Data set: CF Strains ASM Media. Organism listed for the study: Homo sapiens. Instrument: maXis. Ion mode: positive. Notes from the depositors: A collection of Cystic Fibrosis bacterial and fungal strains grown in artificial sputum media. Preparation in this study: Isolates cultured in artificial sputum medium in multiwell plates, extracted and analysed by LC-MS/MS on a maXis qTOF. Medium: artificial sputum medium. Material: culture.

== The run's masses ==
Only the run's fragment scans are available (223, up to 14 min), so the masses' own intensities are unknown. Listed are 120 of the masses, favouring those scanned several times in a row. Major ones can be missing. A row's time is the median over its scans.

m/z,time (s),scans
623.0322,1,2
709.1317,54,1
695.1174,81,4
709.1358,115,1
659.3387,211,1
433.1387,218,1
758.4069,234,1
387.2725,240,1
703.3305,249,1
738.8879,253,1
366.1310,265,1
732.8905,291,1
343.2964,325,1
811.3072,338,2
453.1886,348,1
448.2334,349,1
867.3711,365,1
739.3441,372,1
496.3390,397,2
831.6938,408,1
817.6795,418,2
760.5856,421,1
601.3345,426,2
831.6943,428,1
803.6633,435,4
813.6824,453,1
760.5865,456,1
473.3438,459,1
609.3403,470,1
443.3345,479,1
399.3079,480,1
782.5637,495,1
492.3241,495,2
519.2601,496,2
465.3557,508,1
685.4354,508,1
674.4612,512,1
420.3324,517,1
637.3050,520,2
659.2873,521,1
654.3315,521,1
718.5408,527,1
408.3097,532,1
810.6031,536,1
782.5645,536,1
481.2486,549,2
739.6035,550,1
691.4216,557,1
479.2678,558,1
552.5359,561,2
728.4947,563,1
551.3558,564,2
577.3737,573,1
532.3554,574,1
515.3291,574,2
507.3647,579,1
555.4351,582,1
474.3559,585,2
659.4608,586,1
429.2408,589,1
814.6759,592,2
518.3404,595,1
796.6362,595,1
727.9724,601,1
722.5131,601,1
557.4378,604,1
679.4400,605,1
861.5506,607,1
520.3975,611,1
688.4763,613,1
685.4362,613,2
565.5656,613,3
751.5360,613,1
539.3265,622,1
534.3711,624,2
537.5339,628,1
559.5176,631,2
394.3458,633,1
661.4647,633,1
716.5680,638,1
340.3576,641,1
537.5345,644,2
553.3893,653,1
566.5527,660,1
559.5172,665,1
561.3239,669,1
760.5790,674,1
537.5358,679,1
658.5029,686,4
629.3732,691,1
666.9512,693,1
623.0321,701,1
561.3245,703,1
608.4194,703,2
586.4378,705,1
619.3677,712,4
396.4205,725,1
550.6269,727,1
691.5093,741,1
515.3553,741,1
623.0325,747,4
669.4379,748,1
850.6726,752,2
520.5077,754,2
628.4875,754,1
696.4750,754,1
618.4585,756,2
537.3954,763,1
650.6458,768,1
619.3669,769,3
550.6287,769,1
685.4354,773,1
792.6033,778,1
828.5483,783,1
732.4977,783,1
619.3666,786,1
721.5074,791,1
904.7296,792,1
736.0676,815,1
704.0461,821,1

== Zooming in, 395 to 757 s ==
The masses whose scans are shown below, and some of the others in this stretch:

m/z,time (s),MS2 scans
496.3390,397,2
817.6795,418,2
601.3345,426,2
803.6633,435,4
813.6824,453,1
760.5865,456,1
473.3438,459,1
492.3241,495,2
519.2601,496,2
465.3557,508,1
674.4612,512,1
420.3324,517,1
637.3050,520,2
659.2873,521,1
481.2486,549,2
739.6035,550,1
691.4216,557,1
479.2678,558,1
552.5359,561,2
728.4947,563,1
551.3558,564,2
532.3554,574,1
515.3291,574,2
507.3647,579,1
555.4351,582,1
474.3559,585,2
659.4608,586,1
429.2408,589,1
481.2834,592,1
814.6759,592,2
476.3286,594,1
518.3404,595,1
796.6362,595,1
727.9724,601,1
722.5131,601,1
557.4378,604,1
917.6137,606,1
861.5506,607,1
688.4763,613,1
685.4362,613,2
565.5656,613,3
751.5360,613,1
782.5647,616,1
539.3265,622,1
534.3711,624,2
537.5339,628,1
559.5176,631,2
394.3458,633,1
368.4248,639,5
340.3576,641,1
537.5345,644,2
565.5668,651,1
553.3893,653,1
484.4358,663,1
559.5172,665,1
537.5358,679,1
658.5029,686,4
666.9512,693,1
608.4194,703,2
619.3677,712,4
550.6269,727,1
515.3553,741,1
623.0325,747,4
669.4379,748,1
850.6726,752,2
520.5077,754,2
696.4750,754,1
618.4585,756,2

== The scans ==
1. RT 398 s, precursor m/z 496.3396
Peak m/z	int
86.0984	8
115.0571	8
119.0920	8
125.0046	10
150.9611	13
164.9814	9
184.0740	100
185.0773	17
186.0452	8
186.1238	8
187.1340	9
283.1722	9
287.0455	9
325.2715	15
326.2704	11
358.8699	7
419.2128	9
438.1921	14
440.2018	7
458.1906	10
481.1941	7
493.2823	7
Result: Ion formula C24H51NO7P+; adduct and structure open. Class: Glycerophospholipids.
Peak formulas, by exact mass:
  326.2704 C19H36NO3+
  325.2715 C20H37O3+
  187.1340 C10H19O3+
  184.0740 C5H15NO4P+

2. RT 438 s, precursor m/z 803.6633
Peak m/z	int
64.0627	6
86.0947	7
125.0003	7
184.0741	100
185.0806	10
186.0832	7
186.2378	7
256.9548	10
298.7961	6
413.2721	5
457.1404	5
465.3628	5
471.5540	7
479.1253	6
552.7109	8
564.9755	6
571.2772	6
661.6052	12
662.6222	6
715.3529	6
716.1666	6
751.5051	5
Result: Ion formula C45H92N2O7P+; adduct and structure open.
Peak formulas, by exact mass:
  662.6222 C39H85NO4P+ (C6H7NO3 lost)
  185.0806 C9H13O4+
  184.0741 C5H15NO4P+
  125.0003 C2H6O4P+

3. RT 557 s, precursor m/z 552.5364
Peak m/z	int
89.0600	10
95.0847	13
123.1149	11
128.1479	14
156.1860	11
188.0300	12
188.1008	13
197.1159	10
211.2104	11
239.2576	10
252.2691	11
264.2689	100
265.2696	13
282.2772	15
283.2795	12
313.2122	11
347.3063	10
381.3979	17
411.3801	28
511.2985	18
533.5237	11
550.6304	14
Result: ceramide; Cer 18:1;O2/17:0; C35H69NO3; [M+H]+.
Peak formulas, by exact mass:
  411.3801 C26H51O3+ (C9H19N lost)
  282.2772 C18H36NO+
  264.2689 C18H34N+
  252.2691 C17H34N+
  197.1159 C11H17O3+
  95.0847 C7H11+

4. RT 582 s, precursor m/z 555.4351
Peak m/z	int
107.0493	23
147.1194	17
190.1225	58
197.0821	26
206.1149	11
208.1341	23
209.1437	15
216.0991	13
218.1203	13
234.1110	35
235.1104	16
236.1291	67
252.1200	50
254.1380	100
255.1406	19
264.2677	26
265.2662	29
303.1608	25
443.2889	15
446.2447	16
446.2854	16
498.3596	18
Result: Ion formula probably C31H59N2O6+. This ion alone may not settle the call.
Peak formulas, by exact mass:
  303.1608 C18H23O4+
  265.2662 C17H33N2+
  264.2677 C18H34N+
  254.1380 C13H20NO4+
  236.1291 C13H18NO3+
  235.1104 C17H15O+
  234.1110 C13H16NO3+
  208.1341 C12H18NO2+
  197.0821 C10H13O4+
  190.1225 C12H16NO+
  107.0493 C7H7O+

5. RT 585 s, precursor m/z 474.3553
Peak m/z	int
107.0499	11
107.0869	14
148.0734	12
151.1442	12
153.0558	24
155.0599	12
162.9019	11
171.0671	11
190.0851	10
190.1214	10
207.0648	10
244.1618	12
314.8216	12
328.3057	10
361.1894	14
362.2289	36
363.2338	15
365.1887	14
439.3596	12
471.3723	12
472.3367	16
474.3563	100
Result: Ion formula probably C29H48NO4+. This scan alone may not settle the call.

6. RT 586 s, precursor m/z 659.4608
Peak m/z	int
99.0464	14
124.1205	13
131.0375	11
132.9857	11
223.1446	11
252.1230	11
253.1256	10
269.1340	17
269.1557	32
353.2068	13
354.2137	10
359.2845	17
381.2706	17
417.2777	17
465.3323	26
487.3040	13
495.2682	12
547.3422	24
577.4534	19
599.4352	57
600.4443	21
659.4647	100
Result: Likely formula C36H64N2O7 ([M+Na]+, ion C36H64N2NaO7+). Class: Carboxylic acids and derivatives. This scan alone may not settle the call.
Peak formulas, by exact mass:
  659.4647 C36H64N2NaO7+ (precursor)
  599.4352 C34H60N2NaO5+ (C2H4O2 lost)
  487.3040 C27H44NaO6+ (C9H20N2O lost)
  417.2777 C24H37N2O4+
  381.2706 C19H38N2NaO4+
  269.1557 C18H21O2+
  252.1230 C13H18NO4+

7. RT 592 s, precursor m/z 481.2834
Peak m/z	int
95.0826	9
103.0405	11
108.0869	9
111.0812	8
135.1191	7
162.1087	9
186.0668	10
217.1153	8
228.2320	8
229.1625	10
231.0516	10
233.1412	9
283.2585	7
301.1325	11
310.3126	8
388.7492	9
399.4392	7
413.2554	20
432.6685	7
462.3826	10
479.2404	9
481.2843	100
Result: Ion formula C28H43NaO3P+; adduct and structure open. This ion alone may not settle the call.

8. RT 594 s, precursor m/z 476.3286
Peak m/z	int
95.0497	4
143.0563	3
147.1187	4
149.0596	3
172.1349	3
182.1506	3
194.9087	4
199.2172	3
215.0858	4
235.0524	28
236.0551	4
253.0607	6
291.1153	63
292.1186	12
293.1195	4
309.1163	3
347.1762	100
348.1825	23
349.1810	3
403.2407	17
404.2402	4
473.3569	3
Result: Tentatively bis(2,4-ditert-butylphenyl) hydrogen phosphite, CC(C)(C)c1ccc(OP(O)Oc2ccc(C(C)(C)C)cc2C(C)(C)C)c(C(C)(C)C)c1 (C28H43O3P, [M+NH4]+). Class: Benzene and substituted derivatives.
Peak formulas, by exact mass:
  403.2407 C24H36O3P+ (C4H11N lost)
  347.1762 C20H28O3P+ (C8H19N lost)
  291.1153 C16H20O3P+ (C12H27N lost)
  215.0858 C17H11+
Chance of each structure for C28H43O3P [M+NH4]+:
  bis(2,4-ditert-butylphenyl) hydrogen phosphite, CC(C)(C)c1ccc(OP(O)Oc2ccc(C(C)(C)C)cc2C(C)(C)C)c(C(C)(C)C)c1 56%
  not listed 44%

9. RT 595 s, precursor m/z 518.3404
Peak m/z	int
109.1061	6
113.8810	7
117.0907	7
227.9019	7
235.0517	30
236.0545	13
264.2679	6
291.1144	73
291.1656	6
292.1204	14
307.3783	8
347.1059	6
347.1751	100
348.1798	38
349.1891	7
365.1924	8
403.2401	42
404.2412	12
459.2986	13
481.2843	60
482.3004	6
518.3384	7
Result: Likely formula C30H45O4P ([M+NH4]+, ion C30H49NO4P+).
Peak formulas, by exact mass:
  518.3384 C30H49NO4P+ (precursor)
  459.2986 C28H44O3P+ (C2H5NO lost)
  403.2401 C24H36O3P+ (C6H13NO lost)
  347.1751 C20H28O3P+ (C10H21NO lost)
  291.1144 C16H20O3P+
  264.2679 C18H34N+
  235.0517 C12H12O3P+
Chance of each structure for C30H45O4P [M+NH4]+:
  CC(=O)OP(Oc1ccc(C(C)(C)C)cc1C(C)(C)C)Oc1ccc(C(C)(C)C)cc1C(C)(C)C (in silico) 20%
  not listed 80%

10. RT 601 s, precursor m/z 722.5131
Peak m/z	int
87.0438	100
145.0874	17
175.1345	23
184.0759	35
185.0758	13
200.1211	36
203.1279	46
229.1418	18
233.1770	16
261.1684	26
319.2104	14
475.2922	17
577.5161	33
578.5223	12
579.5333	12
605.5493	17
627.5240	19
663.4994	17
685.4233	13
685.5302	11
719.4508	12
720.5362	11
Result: Ion formula probably C41H73NO7P+.
Peak formulas, by exact mass:
  605.5493 C39H73O4+ (C2NO3P lost)
  579.5333 C37H71O4+ (C4H2NO3P lost)
  577.5161 C37H69O4+ (C4H4NO3P lost)
  229.1418 C12H21O4+
  203.1279 C10H19O4+
  184.0759 C12H10NO+
  87.0438 C4H7O2+

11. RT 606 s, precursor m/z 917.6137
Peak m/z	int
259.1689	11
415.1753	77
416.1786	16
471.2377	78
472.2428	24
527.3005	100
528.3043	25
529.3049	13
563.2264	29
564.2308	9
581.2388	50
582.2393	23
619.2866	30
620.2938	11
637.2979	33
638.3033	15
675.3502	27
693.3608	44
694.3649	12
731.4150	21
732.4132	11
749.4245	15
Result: Tentatively CC(C)(C)c1cc(CCC(=O)OCC(CO)(COC(=O)CCc2cc(C(C)(C)C)c(O)c(C(C)(C)C)c2)COC(=O)CCc2cc(C(C)(C)C)c(O)c(C(C)(C)C)c2)cc(C(C)(C)C)c1O (C56H84O10, [M+H]+). This scan alone may not settle the call.
Peak formulas, by exact mass:
  749.4245 C44H61O10+ (C12H24 lost)
  731.4150 C44H59O9+ (C12H26O lost)
  693.3608 C40H53O10+
  675.3502 C40H51O9+
  637.2979 C36H45O10+
  619.2866 C36H43O9+
  581.2388 C32H37O10+
  563.2264 C32H35O9+
  527.3005 C31H43O7+
  471.2377 C27H35O7+
  415.1753 C23H27O7+
  259.1689 C17H23O2+
Chance of each structure for C56H84O10 [M+H]+:
  CC(C)(C)c1cc(CCC(=O)OCC(CO)(COC(=O)CCc2cc(C(C)(C)C)c(O)c(C(C)(C)C)c2)COC(=O)CCc2cc(C(C)(C)C)c(O)c(C(C)(C)C)c2)cc(C(C)(C)C)c1O 67%
  not listed 33%

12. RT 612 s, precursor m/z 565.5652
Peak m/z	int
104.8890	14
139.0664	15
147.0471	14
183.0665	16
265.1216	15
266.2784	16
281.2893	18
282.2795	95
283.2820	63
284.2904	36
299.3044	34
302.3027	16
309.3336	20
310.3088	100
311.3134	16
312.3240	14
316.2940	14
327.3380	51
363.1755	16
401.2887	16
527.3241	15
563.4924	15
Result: Ion formula C36H73N2O2+; adduct and structure open. This scan alone may not settle the call. Much of the strong signal is not assigned to this ion.

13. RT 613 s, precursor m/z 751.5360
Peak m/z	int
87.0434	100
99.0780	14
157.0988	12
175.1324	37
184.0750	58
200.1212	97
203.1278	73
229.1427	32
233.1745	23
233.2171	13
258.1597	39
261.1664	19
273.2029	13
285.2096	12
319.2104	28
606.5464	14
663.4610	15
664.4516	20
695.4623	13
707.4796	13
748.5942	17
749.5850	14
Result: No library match. Formula: undetermined. Low-mass fragments fit 87.0434 C4H7O2+.

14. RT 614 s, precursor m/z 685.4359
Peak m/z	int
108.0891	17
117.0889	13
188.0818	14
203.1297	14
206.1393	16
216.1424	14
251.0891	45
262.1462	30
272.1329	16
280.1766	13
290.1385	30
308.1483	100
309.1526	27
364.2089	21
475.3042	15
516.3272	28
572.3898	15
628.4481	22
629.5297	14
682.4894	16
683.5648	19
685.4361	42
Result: Ion formula probably C42H63NaO4P+. This ion alone may not settle the call.

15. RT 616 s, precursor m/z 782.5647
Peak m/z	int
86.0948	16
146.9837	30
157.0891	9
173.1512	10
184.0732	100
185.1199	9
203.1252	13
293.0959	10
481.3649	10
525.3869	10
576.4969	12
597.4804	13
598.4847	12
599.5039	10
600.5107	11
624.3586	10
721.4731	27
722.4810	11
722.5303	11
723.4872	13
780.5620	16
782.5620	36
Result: Tentatively the lipid PC 36:4 (C44H80NO8P, [M+H]+).
Peak formulas, by exact mass:
  782.5620 C44H81NO8P+ (precursor)
  599.5039 C39H67O4+ (C5H14NO4P lost)
  597.4804 C32H70O7P+ (C12H11NO lost)
  576.4969 C36H66NO4+
  481.3649 C25H54O6P+
  184.0732 C5H15NO4P+
  146.9837 C4H4O4P+

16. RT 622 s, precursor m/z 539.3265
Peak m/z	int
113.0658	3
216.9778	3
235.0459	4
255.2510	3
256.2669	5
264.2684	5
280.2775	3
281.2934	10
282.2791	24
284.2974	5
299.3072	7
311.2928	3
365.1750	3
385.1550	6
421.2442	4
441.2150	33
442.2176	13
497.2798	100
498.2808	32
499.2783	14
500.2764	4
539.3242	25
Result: Ion formula probably C31H49NaO4P+. This ion alone may not settle the call.
Peak formulas, by exact mass:
  539.3242 C31H49NaO4P+ (precursor)
  497.2798 C28H43NaO4P+ (C3H6 lost)
  441.2150 C24H35NaO4P+ (C7H14 lost)
  385.1550 C20H27NaO4P+ (C11H22 lost)

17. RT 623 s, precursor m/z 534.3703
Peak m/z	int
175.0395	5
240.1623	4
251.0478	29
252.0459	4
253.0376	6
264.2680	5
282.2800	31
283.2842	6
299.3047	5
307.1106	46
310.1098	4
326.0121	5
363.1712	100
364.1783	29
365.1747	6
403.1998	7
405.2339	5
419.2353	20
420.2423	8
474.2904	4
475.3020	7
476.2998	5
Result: Ion formula probably C31H53NO4P+.
Peak formulas, by exact mass:
  419.2353 C24H36O4P+ (C7H17N lost)
  363.1712 C20H28O4P+ (C11H25N lost)
  307.1106 C16H20O4P+
  282.2800 C18H36NO+
  264.2680 C18H34N+

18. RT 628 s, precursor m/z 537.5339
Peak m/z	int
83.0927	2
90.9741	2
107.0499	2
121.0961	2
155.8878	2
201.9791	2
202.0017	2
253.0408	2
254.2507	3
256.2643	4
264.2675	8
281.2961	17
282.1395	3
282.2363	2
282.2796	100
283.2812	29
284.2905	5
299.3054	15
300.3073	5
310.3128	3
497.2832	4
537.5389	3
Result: Tentatively N-[2-(hexadecanoylamino)ethyl]hexadecanamide, CCCCCCCCCCCCCCCC(=O)NCCNC(=O)CCCCCCCCCCCCCCC or a related isomer (C34H68N2O2, [M+H]+). Class: Fatty Acyls.
Peak formulas, by exact mass:
  537.5389 C34H69N2O2+ (precursor)
  299.3054 C18H39N2O+
  282.2796 C18H36NO+
  281.2961 C18H37N2+
  264.2675 C18H34N+
  256.2643 C16H34NO+

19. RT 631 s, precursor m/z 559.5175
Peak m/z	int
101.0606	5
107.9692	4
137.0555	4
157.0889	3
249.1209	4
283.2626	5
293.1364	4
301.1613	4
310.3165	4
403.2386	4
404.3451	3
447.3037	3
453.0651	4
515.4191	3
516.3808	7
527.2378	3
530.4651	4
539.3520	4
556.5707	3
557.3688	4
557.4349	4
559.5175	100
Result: Elutes with scan 18, and the two masses fit one molecule, C34H68N2O2, as [M+H]+ there and [M+Na]+ here. That would make the ion C34H68N2NaO2+.

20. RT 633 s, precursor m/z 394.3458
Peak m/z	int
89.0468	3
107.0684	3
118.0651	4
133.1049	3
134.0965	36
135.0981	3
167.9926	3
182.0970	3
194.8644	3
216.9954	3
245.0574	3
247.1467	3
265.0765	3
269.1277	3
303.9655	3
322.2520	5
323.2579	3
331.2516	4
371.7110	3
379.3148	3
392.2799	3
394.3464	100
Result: Likely formula C28H43N ([M+H]+, ion C28H44N+). Class: Benzene and substituted derivatives.
Peak formulas, by exact mass:
  394.3464 C28H44N+ (precursor)
  322.2520 C23H32N+ (C5H12 lost)
  182.0970 C13H12N+
  134.0965 C9H12N+
  118.0651 C8H8N+

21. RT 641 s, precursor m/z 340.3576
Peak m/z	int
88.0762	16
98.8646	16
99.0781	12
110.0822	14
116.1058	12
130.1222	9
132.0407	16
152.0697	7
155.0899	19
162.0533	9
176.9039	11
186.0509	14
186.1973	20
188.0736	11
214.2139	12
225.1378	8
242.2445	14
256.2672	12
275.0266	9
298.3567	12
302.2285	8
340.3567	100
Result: Ion formula probably C22H46NO+.

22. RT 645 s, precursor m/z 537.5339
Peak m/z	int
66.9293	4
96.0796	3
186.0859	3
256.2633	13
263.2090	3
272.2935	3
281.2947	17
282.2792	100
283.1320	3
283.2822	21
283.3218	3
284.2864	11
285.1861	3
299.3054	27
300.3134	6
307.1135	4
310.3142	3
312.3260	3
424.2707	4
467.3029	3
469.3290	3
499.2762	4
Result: Tentatively N-[2-(hexadecanoylamino)ethyl]hexadecanamide, CCCCCCCCCCCCCCCC(=O)NCCNC(=O)CCCCCCCCCCCCCCC or a related isomer (C34H68N2O2, [M+H]+). Class: Fatty Acyls.
Peak formulas, by exact mass:
  299.3054 C18H39N2O+
  282.2792 C18H36NO+
  281.2947 C18H37N2+
  256.2633 C16H34NO+

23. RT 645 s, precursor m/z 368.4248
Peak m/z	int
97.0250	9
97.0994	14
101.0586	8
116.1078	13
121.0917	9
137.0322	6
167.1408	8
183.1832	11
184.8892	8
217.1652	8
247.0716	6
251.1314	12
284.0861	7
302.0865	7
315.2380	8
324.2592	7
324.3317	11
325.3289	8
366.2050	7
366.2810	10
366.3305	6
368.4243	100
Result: Ion formula probably C25H54N+. This scan alone may not settle the call.

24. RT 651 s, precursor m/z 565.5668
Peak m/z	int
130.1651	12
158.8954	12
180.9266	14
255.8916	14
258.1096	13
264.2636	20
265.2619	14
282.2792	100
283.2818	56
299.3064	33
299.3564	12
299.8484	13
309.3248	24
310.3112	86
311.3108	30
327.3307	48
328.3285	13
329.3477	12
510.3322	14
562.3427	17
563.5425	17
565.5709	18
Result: Ion formula probably C36H73N2O2+. Much of the strong signal is not assigned to this ion.

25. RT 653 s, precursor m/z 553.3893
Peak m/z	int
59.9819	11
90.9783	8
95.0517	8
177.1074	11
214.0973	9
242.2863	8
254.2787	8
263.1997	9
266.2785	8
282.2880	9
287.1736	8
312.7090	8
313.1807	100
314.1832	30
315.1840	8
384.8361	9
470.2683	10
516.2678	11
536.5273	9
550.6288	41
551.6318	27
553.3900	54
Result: Ion formula probably C33H54NaO5+. This scan alone may not settle the call.

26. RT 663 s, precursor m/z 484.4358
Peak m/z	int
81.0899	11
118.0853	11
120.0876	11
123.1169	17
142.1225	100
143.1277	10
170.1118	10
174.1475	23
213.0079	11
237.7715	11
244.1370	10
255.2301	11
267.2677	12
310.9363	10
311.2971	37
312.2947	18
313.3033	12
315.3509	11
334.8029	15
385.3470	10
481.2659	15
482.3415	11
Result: Ion formula probably C29H58NO4+.
Peak formulas, by exact mass:
  385.3470 C27H45O+
  311.2971 C20H39O2+ (C9H19NO2 lost)
  267.2677 C18H35O+
  255.2301 C16H31O2+
  174.1475 C9H20NO2+
  142.1225 C8H16NO+
  123.1169 C9H15+
  118.0853 C5H12NO2+

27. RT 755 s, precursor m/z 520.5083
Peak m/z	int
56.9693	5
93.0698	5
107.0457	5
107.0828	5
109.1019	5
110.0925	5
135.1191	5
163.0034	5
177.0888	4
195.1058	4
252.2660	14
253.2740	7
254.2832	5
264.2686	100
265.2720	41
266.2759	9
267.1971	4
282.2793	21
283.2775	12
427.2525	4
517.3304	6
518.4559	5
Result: ceramide; Cer 18:1;O2/16:0; C34H67NO3; [M+H-H2O]+.
Peak formulas, by exact mass:
  282.2793 C18H36NO+
  264.2686 C18H34N+
  254.2832 C17H36N+
  109.1019 C8H13+
  93.0698 C7H9+

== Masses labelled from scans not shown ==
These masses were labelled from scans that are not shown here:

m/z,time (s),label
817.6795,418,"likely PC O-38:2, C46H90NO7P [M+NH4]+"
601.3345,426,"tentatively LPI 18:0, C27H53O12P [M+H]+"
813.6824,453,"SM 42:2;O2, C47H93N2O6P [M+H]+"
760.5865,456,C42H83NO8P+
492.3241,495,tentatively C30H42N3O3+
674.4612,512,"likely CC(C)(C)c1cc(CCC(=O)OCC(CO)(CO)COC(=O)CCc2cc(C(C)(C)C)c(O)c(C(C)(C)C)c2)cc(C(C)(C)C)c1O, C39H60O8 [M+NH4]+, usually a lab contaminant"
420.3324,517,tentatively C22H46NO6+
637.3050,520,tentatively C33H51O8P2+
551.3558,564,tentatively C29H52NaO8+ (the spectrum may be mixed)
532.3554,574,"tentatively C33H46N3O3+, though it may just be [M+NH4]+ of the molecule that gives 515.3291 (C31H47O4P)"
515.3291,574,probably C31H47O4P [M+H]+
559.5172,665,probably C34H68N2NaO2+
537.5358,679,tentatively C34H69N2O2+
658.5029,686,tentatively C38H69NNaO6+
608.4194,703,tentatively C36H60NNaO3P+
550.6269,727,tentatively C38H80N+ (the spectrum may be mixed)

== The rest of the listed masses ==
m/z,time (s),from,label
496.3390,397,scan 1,C24H51NO7P+
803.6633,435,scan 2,C45H92N2O7P+
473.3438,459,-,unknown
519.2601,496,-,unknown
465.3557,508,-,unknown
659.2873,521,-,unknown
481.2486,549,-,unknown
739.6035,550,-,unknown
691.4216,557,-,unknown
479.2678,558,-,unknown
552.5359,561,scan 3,"Cer 18:1;O2/17:0, C35H69NO3 [M+H]+"
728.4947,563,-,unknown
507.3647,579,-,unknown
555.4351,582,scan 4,tentatively C31H59N2O6+
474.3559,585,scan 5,tentatively C29H48NO4+
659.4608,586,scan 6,probably C36H64N2O7 [M+Na]+
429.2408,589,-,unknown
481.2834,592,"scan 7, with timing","probably [M+Na]+ of the molecule that gives 476.3286 (C28H43O3P), usually a lab contaminant"
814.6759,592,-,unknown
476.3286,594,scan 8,"tentatively bis(2,4-ditert-butylphenyl) hydrogen phosphite, C28H43O3P [M+NH4]+, usually a lab contaminant"
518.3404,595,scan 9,probably C30H45O4P [M+NH4]+
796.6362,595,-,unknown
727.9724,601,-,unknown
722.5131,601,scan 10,tentatively C41H73NO7P+
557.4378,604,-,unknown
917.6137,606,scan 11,"tentatively CC(C)(C)c1cc(CCC(=O)OCC(CO)(COC(=O)CCc2cc(C(C)(C)C)c(O)c(C(C)(C)C)c2)COC(=O)CCc2cc(C(C)(C)C)c(O)c(C(C)(C)C)c2)cc(C(C)(C)C)c1O, C56H84O10 [M+H]+, usually a lab contaminant"
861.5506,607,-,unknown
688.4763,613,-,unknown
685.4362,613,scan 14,tentatively C42H63NaO4P+
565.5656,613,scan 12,probably C36H73N2O2+ (the spectrum may be mixed)
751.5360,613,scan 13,unknown
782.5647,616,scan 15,"tentatively PC 36:4, C44H80NO8P [M+H]+"
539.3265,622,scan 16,tentatively C31H49NaO4P+
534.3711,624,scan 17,tentatively C31H53NO4P+
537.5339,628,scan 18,"tentatively N-[2-(hexadecanoylamino)ethyl]hexadecanamide or an isomer, C34H68N2O2 [M+H]+, usually a lab contaminant"
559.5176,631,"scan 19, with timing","probably [M+Na]+ of the molecule that gives 537.5339 (tentatively N-[2-(hexadecanoylamino)ethyl]hexadecanamide or an isomer), usually a lab contaminant"
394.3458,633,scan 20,probably C28H43N [M+H]+
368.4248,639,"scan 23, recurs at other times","tentatively C25H54N+ (perhaps background, or a peak's tail)"
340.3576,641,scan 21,tentatively C22H46NO+
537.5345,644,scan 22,"tentatively N-[2-(hexadecanoylamino)ethyl]hexadecanamide or an isomer, C34H68N2O2 [M+H]+, usually a lab contaminant"
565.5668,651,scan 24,tentatively C36H73N2O2+ (the spectrum may be mixed)
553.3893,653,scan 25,tentatively C33H54NaO5+
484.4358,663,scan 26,tentatively C29H58NO4+
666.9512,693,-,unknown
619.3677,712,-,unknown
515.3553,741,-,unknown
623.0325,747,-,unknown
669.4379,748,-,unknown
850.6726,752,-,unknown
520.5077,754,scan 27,"Cer 18:1;O2/16:0, C34H67NO3 [M+H-H2O]+"
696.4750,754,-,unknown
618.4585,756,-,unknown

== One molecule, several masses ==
- At 594 s, 2 masses probably come from one molecule, tentatively bis(2,4-ditert-butylphenyl) hydrogen phosphite (C28H43O3P), usually a lab contaminant: 476.3286 [M+NH4]+ and 481.2834 [M+Na]+.
- At 628 s, 2 masses probably come from one molecule, tentatively N-[2-(hexadecanoylamino)ethyl]hexadecanamide or an isomer (C34H68N2O2), usually a lab contaminant: 537.5339 [M+H]+ and 559.5176 [M+Na]+.